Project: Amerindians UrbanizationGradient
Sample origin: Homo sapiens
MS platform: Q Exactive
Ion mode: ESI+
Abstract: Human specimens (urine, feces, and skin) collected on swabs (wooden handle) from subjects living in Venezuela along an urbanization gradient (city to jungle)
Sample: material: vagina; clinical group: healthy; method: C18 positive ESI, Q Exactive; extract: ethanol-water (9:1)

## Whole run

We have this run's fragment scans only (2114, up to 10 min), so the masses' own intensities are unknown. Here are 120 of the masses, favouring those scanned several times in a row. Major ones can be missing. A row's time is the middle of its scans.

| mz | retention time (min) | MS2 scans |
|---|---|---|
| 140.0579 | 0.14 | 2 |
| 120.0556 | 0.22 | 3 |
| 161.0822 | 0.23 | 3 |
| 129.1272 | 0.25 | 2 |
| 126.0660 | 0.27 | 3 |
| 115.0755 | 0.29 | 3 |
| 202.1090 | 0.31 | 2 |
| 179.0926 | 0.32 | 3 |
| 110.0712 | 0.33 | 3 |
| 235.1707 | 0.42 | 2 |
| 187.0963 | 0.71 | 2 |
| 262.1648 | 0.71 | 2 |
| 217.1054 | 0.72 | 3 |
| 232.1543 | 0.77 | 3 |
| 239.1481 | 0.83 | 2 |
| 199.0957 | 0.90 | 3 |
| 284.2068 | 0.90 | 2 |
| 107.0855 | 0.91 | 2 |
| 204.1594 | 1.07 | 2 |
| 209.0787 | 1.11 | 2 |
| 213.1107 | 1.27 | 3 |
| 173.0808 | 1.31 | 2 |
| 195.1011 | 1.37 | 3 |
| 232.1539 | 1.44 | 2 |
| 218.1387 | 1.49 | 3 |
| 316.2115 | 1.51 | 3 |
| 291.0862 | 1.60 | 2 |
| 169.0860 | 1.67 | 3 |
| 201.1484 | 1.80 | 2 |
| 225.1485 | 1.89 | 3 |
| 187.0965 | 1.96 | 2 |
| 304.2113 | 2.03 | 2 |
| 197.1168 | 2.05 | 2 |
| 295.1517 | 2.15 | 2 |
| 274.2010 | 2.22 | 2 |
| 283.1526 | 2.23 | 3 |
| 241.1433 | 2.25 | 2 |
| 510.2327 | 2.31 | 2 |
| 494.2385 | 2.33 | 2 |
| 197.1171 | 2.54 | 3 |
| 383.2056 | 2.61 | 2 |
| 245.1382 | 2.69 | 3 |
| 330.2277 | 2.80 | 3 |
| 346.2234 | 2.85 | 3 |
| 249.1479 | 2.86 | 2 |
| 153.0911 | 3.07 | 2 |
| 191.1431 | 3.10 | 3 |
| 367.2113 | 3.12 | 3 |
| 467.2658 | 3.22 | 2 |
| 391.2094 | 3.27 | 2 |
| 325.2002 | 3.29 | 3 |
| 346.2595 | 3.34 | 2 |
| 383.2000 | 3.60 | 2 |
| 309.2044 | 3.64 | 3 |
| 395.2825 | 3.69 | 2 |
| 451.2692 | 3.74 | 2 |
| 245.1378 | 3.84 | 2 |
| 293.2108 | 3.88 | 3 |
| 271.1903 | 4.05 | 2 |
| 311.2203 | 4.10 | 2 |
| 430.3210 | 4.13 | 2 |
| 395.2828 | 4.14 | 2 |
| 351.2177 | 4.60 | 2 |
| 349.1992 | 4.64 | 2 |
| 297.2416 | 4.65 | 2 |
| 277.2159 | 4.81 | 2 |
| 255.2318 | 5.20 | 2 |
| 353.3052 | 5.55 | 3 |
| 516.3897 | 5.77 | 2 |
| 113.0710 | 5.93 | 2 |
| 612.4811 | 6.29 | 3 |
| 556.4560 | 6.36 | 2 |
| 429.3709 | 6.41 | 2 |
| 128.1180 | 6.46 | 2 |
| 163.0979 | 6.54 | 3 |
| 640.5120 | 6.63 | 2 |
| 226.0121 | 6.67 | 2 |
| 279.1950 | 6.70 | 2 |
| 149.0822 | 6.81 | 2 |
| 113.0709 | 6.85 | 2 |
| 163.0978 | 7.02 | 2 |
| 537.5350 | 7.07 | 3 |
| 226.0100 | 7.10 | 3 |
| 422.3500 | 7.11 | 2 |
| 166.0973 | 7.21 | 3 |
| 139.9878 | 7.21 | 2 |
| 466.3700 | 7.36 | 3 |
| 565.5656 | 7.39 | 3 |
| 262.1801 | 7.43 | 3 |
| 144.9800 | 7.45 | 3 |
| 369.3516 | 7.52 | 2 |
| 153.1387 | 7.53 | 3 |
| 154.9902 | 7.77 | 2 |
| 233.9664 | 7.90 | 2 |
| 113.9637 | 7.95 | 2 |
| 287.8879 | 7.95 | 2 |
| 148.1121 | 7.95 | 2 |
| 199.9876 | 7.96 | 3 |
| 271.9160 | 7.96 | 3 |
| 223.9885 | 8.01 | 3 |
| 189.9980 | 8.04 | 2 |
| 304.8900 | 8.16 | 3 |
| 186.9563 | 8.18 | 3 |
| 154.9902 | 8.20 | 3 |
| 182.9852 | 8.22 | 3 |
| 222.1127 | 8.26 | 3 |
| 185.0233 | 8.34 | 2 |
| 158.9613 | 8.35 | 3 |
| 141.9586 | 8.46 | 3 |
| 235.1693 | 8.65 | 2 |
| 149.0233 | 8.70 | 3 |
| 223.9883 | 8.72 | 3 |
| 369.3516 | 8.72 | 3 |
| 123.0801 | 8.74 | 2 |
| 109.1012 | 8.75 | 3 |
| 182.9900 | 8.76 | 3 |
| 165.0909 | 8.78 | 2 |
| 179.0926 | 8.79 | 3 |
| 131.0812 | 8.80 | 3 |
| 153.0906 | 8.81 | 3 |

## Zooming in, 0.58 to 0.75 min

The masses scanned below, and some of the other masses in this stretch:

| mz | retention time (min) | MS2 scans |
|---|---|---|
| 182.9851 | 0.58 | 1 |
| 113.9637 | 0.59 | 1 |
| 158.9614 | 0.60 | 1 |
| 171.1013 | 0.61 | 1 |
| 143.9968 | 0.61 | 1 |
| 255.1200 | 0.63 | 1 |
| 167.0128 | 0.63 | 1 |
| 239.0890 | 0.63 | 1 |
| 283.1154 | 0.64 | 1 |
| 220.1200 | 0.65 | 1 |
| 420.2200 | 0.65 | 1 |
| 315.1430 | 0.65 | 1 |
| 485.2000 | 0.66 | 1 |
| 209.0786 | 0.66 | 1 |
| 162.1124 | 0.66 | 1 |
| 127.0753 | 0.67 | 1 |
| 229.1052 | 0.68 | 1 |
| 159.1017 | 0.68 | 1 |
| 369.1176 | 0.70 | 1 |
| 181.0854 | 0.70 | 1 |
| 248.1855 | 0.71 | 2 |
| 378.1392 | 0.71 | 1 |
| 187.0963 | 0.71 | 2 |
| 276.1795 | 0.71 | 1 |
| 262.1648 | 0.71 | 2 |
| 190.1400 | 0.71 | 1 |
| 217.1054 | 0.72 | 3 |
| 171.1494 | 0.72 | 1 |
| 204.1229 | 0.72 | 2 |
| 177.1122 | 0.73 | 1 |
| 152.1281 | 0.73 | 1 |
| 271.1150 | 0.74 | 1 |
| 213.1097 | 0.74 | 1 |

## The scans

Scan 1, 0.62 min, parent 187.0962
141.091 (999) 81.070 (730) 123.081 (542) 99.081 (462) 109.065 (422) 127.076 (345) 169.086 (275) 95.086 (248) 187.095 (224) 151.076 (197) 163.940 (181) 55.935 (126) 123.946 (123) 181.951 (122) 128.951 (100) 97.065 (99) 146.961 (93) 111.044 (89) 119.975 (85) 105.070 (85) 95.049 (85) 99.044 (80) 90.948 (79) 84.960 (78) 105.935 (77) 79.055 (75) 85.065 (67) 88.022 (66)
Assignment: Ion formula C9H15O4+; adduct and structure open.
Annotated peaks: 79.055 C6H7+; 81.070 C6H9+; 85.065 C5H9O+; 95.049 C6H7O+; 95.086 C7H11+; 97.065 C6H9O+; 99.044 C5H7O2+; 99.081 C6H11O+; 105.070 C8H9+; 109.065 C7H9O+; 111.044 C6H7O2+; 127.076 C7H11O2+; 141.091 C8H13O2+; 151.076 C9H11O2+; 169.086 C9H13O3+; 187.095 C9H15O4+ precursor

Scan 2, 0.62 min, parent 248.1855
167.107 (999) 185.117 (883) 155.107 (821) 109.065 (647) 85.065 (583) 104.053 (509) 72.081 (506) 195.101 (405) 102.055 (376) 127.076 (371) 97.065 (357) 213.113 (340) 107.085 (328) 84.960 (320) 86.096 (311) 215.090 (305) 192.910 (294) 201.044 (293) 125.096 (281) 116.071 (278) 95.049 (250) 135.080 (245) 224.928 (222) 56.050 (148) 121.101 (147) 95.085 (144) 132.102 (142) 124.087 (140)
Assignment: Tentative composition C12H26NO4+.
Annotated peaks: 85.065 C5H9O+; 95.049 C6H7O+; 95.085 C7H11+; 97.065 C6H9O+; 107.085 C8H11+; 109.065 C7H9O+; 127.076 C7H11O2+; 155.107 C9H15O2+; 167.107 C10H15O2+; 185.117 C10H17O3+

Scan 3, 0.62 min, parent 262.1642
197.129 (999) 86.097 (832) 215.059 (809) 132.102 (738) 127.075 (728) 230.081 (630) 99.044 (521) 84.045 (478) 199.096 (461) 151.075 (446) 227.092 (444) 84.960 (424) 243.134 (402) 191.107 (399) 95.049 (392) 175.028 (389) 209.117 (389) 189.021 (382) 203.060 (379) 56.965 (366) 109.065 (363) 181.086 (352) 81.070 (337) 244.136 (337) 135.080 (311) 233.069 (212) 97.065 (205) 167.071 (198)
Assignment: Ion formula C12H24NO5+; adduct and structure open.
Annotated peaks: 81.070 C6H9+; 95.049 C6H7O+; 97.065 C6H9O+; 99.044 C5H7O2+; 109.065 C7H9O+; 127.075 C7H11O2+; 151.075 C9H11O2+; 167.071 C9H11O3+; 181.086 C10H13O3+; 191.107 C12H15O2+; 199.096 C10H15O4+; 209.117 C12H17O3+

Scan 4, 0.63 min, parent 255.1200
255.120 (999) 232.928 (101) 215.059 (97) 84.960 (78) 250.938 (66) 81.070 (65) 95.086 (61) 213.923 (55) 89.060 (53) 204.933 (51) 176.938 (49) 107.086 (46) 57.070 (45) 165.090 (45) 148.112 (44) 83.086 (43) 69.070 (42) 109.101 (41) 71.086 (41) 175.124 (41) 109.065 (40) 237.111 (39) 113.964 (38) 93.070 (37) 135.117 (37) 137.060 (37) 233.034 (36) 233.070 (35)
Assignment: Ion C11H20NaO5+, likely [M+Na]+ of C11H20O5; structure open.

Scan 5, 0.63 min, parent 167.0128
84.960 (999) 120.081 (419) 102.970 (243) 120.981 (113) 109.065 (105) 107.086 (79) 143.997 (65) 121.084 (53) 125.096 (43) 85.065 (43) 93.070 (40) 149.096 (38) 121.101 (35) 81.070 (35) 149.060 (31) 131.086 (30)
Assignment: Reads as calcium adduct ion (CaC5H7N2O2+). This scan alone may not settle the call.

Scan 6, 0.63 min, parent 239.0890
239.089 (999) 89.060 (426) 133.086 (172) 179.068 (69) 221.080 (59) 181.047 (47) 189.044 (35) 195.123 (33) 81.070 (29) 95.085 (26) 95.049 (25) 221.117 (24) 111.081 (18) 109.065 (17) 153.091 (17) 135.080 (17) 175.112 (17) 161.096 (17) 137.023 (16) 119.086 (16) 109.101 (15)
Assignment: Ion C10H16NaO5+, likely [M+Na]+ of C10H16O5; structure open.
Annotated peaks: 81.070 C6H9+; 89.060 C4H9O2+; 95.049 C6H7O+; 95.085 C7H11+; 109.065 C7H9O+; 111.081 C7H11O+; 153.091 C9H13O2+; 179.068 C8H12NaO3+; 181.047 C7H10NaO4+; 221.080 C10H14NaO4+; 239.089 C10H16NaO5+ precursor

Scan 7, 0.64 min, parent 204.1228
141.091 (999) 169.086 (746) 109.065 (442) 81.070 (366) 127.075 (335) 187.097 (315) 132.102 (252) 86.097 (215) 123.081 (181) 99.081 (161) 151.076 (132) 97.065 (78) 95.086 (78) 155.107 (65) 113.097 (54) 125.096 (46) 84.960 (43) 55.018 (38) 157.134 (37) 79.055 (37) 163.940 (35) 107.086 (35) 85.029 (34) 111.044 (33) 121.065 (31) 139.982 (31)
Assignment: Ion formula C9H18NO4+; adduct and structure open.
Annotated peaks: 81.070 C6H9+; 95.086 C7H11+; 97.065 C6H9O+; 99.081 C6H11O+; 109.065 C7H9O+; 113.097 C7H13O+; 127.075 C7H11O2+; 141.091 C8H13O2+; 151.076 C9H11O2+; 169.086 C9H13O3+; 187.097 C9H15O4+

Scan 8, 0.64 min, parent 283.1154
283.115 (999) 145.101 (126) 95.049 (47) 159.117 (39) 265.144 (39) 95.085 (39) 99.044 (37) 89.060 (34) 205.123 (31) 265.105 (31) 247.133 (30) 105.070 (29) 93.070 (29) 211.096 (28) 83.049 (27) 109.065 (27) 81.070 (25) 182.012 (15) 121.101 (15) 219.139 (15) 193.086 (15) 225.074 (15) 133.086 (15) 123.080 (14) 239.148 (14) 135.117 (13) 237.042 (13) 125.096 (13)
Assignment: Tentative composition C12H20NaO6+.
Annotated peaks: 81.070 C6H9+; 83.049 C5H7O+; 89.060 C4H9O2+; 93.070 C7H9+; 95.049 C6H7O+; 95.085 C7H11+; 99.044 C5H7O2+; 105.070 C8H9+; 109.065 C7H9O+; 135.117 C10H15+; 145.101 C11H13+; 193.086 C11H13O3+; 211.096 C11H15O4+; 225.074 C9H14NaO5+; 265.105 C12H18NaO5+; 283.115 C12H20NaO6+ precursor

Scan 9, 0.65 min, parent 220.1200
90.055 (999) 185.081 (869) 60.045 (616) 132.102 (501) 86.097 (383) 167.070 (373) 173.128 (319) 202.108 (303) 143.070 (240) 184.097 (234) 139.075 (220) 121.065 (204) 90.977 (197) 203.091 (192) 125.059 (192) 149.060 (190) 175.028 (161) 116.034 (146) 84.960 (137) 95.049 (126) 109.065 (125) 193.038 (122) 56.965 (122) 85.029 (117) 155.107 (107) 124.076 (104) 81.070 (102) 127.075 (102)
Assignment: By mass alone: 143.070 C7H11O3+, 90.055 C3H8NO2+, 86.097 C5H12N+, 85.029 C4H5O2+, 81.070 C6H9+, 60.045 C2H6NO+. Possible markers: 86.097 (leucine or isoleucine immonium). Formula: undetermined. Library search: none.

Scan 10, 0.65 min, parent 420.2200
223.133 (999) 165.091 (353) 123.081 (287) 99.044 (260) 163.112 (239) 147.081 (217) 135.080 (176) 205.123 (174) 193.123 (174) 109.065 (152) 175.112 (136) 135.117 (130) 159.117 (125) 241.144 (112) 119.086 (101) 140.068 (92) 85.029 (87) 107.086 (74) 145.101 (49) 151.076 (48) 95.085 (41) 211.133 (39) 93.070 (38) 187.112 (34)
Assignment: Ion C19H34NO9+, likely [M+NH4]+ of C19H30O9; structure open.
Annotated peaks: 85.029 C4H5O2+; 95.085 C7H11+; 99.044 C5H7O2+; 107.086 C8H11+; 109.065 C7H9O+; 119.086 C9H11+; 135.117 C10H15+; 145.101 C11H13+; 147.081 C10H11O+; 151.076 C9H11O2+; 159.117 C12H15+; 163.112 C11H15O+; 165.091 C10H13O2+; 175.112 C12H15O+; 193.123 C12H17O2+; 205.123 C13H17O2+; 223.133 C13H19O3+; 241.144 C13H21O4+

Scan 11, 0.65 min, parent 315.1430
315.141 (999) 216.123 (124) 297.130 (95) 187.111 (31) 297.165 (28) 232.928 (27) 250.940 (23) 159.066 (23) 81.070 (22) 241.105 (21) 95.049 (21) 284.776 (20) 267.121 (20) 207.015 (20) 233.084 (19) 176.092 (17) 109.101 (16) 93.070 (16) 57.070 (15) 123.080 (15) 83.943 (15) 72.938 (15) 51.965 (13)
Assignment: By mass alone: 109.101 C8H13+, 93.070 C7H9+, 81.070 C6H9+, 57.070 C4H9+. Formula: undetermined. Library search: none.

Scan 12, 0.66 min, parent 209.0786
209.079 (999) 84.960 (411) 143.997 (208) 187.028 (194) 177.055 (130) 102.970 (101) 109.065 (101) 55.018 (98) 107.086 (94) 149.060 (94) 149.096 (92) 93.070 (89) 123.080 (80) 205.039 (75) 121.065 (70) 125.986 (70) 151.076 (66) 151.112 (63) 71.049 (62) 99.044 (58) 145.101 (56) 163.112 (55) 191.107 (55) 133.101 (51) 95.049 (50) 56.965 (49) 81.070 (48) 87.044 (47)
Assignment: Ion formula C9H14NaO4+; adduct and structure open. This ion alone may not settle the call.

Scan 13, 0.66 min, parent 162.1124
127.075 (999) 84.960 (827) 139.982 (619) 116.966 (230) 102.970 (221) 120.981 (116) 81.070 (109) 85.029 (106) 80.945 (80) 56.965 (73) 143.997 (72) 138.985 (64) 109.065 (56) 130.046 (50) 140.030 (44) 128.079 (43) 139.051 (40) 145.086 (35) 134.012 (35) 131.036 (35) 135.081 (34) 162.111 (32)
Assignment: Ion C7H16NO3+, likely [M+NH4]+ of C7H12O3; structure open. Much of the strong signal is not assigned to this ion.

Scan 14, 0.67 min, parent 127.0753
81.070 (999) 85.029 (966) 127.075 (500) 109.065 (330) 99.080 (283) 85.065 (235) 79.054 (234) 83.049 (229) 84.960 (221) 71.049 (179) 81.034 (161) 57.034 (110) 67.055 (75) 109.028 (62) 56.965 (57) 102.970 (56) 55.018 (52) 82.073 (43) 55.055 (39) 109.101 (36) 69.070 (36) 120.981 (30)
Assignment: Elutes with scan 13, and together they fit one molecule, C7H12O3, as [M+NH4]+ there and [M+H-H2O]+ here. The ion is then C7H11O2+.
Annotated peaks: 55.018 C3H3O+; 57.034 C3H5O+; 67.055 C5H7+; 71.049 C4H7O+; 79.054 C6H7+; 81.034 C5H5O+; 81.070 C6H9+; 83.049 C5H7O+; 85.029 C4H5O2+; 85.065 C5H9O+; 99.080 C6H11O+; 109.065 C7H9O+; 127.075 C7H11O2+ precursor

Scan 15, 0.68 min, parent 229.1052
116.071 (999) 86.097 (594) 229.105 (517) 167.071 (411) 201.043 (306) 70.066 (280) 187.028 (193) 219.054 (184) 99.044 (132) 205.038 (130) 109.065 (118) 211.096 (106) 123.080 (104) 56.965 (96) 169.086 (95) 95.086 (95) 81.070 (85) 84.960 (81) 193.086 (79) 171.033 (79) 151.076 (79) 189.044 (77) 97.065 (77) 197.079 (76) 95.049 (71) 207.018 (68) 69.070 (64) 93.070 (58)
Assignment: Mass differences fit H2O to 211.096. By mass alone: 97.065 C6H9O+, 95.086 C7H11+, 93.070 C7H9+, 86.097 C5H12N+, 70.066 C4H8N+, 69.070 C5H9+. Possible markers: 86.097 (leucine or isoleucine immonium), 70.066 (proline immonium). Formula: undetermined. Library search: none.

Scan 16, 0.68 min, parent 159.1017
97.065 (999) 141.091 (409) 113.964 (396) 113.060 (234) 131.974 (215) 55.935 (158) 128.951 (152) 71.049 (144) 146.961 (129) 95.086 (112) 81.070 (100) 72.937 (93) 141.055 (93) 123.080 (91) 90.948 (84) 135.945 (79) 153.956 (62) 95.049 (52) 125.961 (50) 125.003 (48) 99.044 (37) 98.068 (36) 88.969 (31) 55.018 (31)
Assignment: Ion C8H15O3+, likely [M+H]+ of C8H14O3; structure open.
Annotated peaks: 71.049 C4H7O+; 81.070 C6H9+; 95.049 C6H7O+; 95.086 C7H11+; 97.065 C6H9O+; 113.060 C6H9O2+; 141.091 C8H13O2+

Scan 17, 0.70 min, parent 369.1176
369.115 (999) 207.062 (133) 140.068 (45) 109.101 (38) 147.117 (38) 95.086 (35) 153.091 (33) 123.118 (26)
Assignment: Tentative composition C15H22NaO9+. This scan alone may not settle the call.
Annotated peaks: 95.086 C7H11+; 109.101 C8H13+; 123.118 C9H15+; 147.117 C11H15+; 153.091 C9H13O2+; 207.062 C9H12NaO4+; 369.115 C15H22NaO9+ precursor

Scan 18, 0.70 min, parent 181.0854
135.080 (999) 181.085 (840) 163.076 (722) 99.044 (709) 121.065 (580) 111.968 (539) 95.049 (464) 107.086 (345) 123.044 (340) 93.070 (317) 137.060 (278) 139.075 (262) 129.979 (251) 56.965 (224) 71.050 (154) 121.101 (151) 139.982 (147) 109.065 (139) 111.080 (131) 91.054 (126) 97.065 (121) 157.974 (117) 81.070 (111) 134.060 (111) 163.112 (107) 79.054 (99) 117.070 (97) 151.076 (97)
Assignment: Ion formula C10H13O3+; adduct and structure open.
Annotated peaks: 71.050 C4H7O+; 79.054 C6H7+; 81.070 C6H9+; 91.054 C7H7+; 93.070 C7H9+; 95.049 C6H7O+; 97.065 C6H9O+; 99.044 C5H7O2+; 107.086 C8H11+; 109.065 C7H9O+; 111.080 C7H11O+; 117.070 C9H9+; 121.065 C8H9O+; 123.044 C7H7O2+; 137.060 C8H9O2+; 139.075 C8H11O2+; 151.076 C9H11O2+; 163.076 C10H11O2+; 181.085 C10H13O3+ precursor

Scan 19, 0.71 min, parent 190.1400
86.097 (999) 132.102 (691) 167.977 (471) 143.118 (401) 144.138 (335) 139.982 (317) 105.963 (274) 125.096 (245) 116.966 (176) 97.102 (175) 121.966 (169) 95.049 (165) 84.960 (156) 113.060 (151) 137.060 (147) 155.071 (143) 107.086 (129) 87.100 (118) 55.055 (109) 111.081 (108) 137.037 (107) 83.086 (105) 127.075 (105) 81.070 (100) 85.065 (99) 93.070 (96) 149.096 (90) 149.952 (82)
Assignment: Formula: undetermined. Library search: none.

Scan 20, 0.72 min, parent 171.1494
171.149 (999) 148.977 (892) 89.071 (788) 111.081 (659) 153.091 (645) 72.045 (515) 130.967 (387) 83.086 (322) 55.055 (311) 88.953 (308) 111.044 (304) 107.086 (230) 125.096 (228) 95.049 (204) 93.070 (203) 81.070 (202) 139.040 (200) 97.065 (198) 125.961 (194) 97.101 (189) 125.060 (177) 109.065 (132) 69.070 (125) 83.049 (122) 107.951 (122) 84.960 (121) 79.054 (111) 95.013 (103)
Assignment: Ion C9H19N2O+, likely [M+H]+ of C9H18N2O; structure open. This scan alone may not settle the call.
Candidates for C9H18N2O [M+H]+, with the chance of each: 3-Cyclohexyl-1,1-dimethylurea, CN(C)C(=O)NC1CCCCC1: 11%; not listed: 89%
Annotated peaks: 55.055 C4H7+; 69.070 C5H9+; 72.045 C3H6NO+; 79.054 C6H7+; 81.070 C6H9+; 83.049 C5H7O+; 83.086 C6H11+; 89.071 C3H9N2O+; 93.070 C7H9+; 97.065 C6H9O+; 97.101 C7H13+; 107.086 C8H11+; 111.081 C7H11O+; 171.149 C9H19N2O+ precursor

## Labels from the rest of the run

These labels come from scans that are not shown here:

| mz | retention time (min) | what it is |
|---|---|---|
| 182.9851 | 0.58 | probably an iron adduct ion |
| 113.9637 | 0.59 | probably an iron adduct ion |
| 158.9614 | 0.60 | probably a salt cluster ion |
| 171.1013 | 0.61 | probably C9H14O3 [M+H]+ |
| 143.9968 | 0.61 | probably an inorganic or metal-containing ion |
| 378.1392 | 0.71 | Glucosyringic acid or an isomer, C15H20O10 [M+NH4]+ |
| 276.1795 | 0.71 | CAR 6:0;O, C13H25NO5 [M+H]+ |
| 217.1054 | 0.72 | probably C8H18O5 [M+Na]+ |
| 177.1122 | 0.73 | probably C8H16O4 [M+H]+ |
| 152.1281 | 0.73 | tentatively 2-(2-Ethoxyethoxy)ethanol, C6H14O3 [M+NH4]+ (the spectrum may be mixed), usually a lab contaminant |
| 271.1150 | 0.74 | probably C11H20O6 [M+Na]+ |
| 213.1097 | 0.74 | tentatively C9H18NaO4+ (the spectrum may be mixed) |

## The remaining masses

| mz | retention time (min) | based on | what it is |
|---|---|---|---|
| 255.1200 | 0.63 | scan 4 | probably C11H20O5 [M+Na]+ |
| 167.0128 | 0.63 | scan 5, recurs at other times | probably a calcium adduct ion (perhaps background, or a peak's tail) |
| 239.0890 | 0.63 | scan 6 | probably C10H16O5 [M+Na]+ |
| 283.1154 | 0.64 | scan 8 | tentatively C12H20NaO6+ |
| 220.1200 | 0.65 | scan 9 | unassigned |
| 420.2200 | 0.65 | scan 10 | probably C19H30O9 [M+NH4]+ |
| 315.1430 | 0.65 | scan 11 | unassigned |
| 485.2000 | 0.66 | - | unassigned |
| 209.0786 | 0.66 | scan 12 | probably C9H14NaO4+ |
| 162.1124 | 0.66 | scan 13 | probably C7H12O3 [M+NH4]+ (the spectrum may be mixed) |
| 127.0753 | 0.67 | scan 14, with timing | probably [M+H-H2O]+ of the molecule that gives 162.1124 (C7H12O3) |
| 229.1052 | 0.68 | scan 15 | unassigned |
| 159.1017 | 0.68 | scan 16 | probably C8H14O3 [M+H]+ |
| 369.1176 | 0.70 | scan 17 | tentatively C15H22NaO9+ |
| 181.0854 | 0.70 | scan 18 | C10H13O3+ |
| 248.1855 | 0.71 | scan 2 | tentatively C12H26NO4+ |
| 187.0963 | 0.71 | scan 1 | C9H15O4+ |
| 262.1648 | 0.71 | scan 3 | C12H24NO5+ |
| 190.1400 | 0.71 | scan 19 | unassigned |
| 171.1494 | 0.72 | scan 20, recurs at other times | probably C9H18N2O [M+H]+ (perhaps background, or a peak's tail) |
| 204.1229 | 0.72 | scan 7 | C9H18NO4+ |

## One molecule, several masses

- At 0.66 min, 2 masses probably come from one molecule, C7H12O3: 162.1124 [M+NH4]+ and 127.0753 [M+H-H2O]+.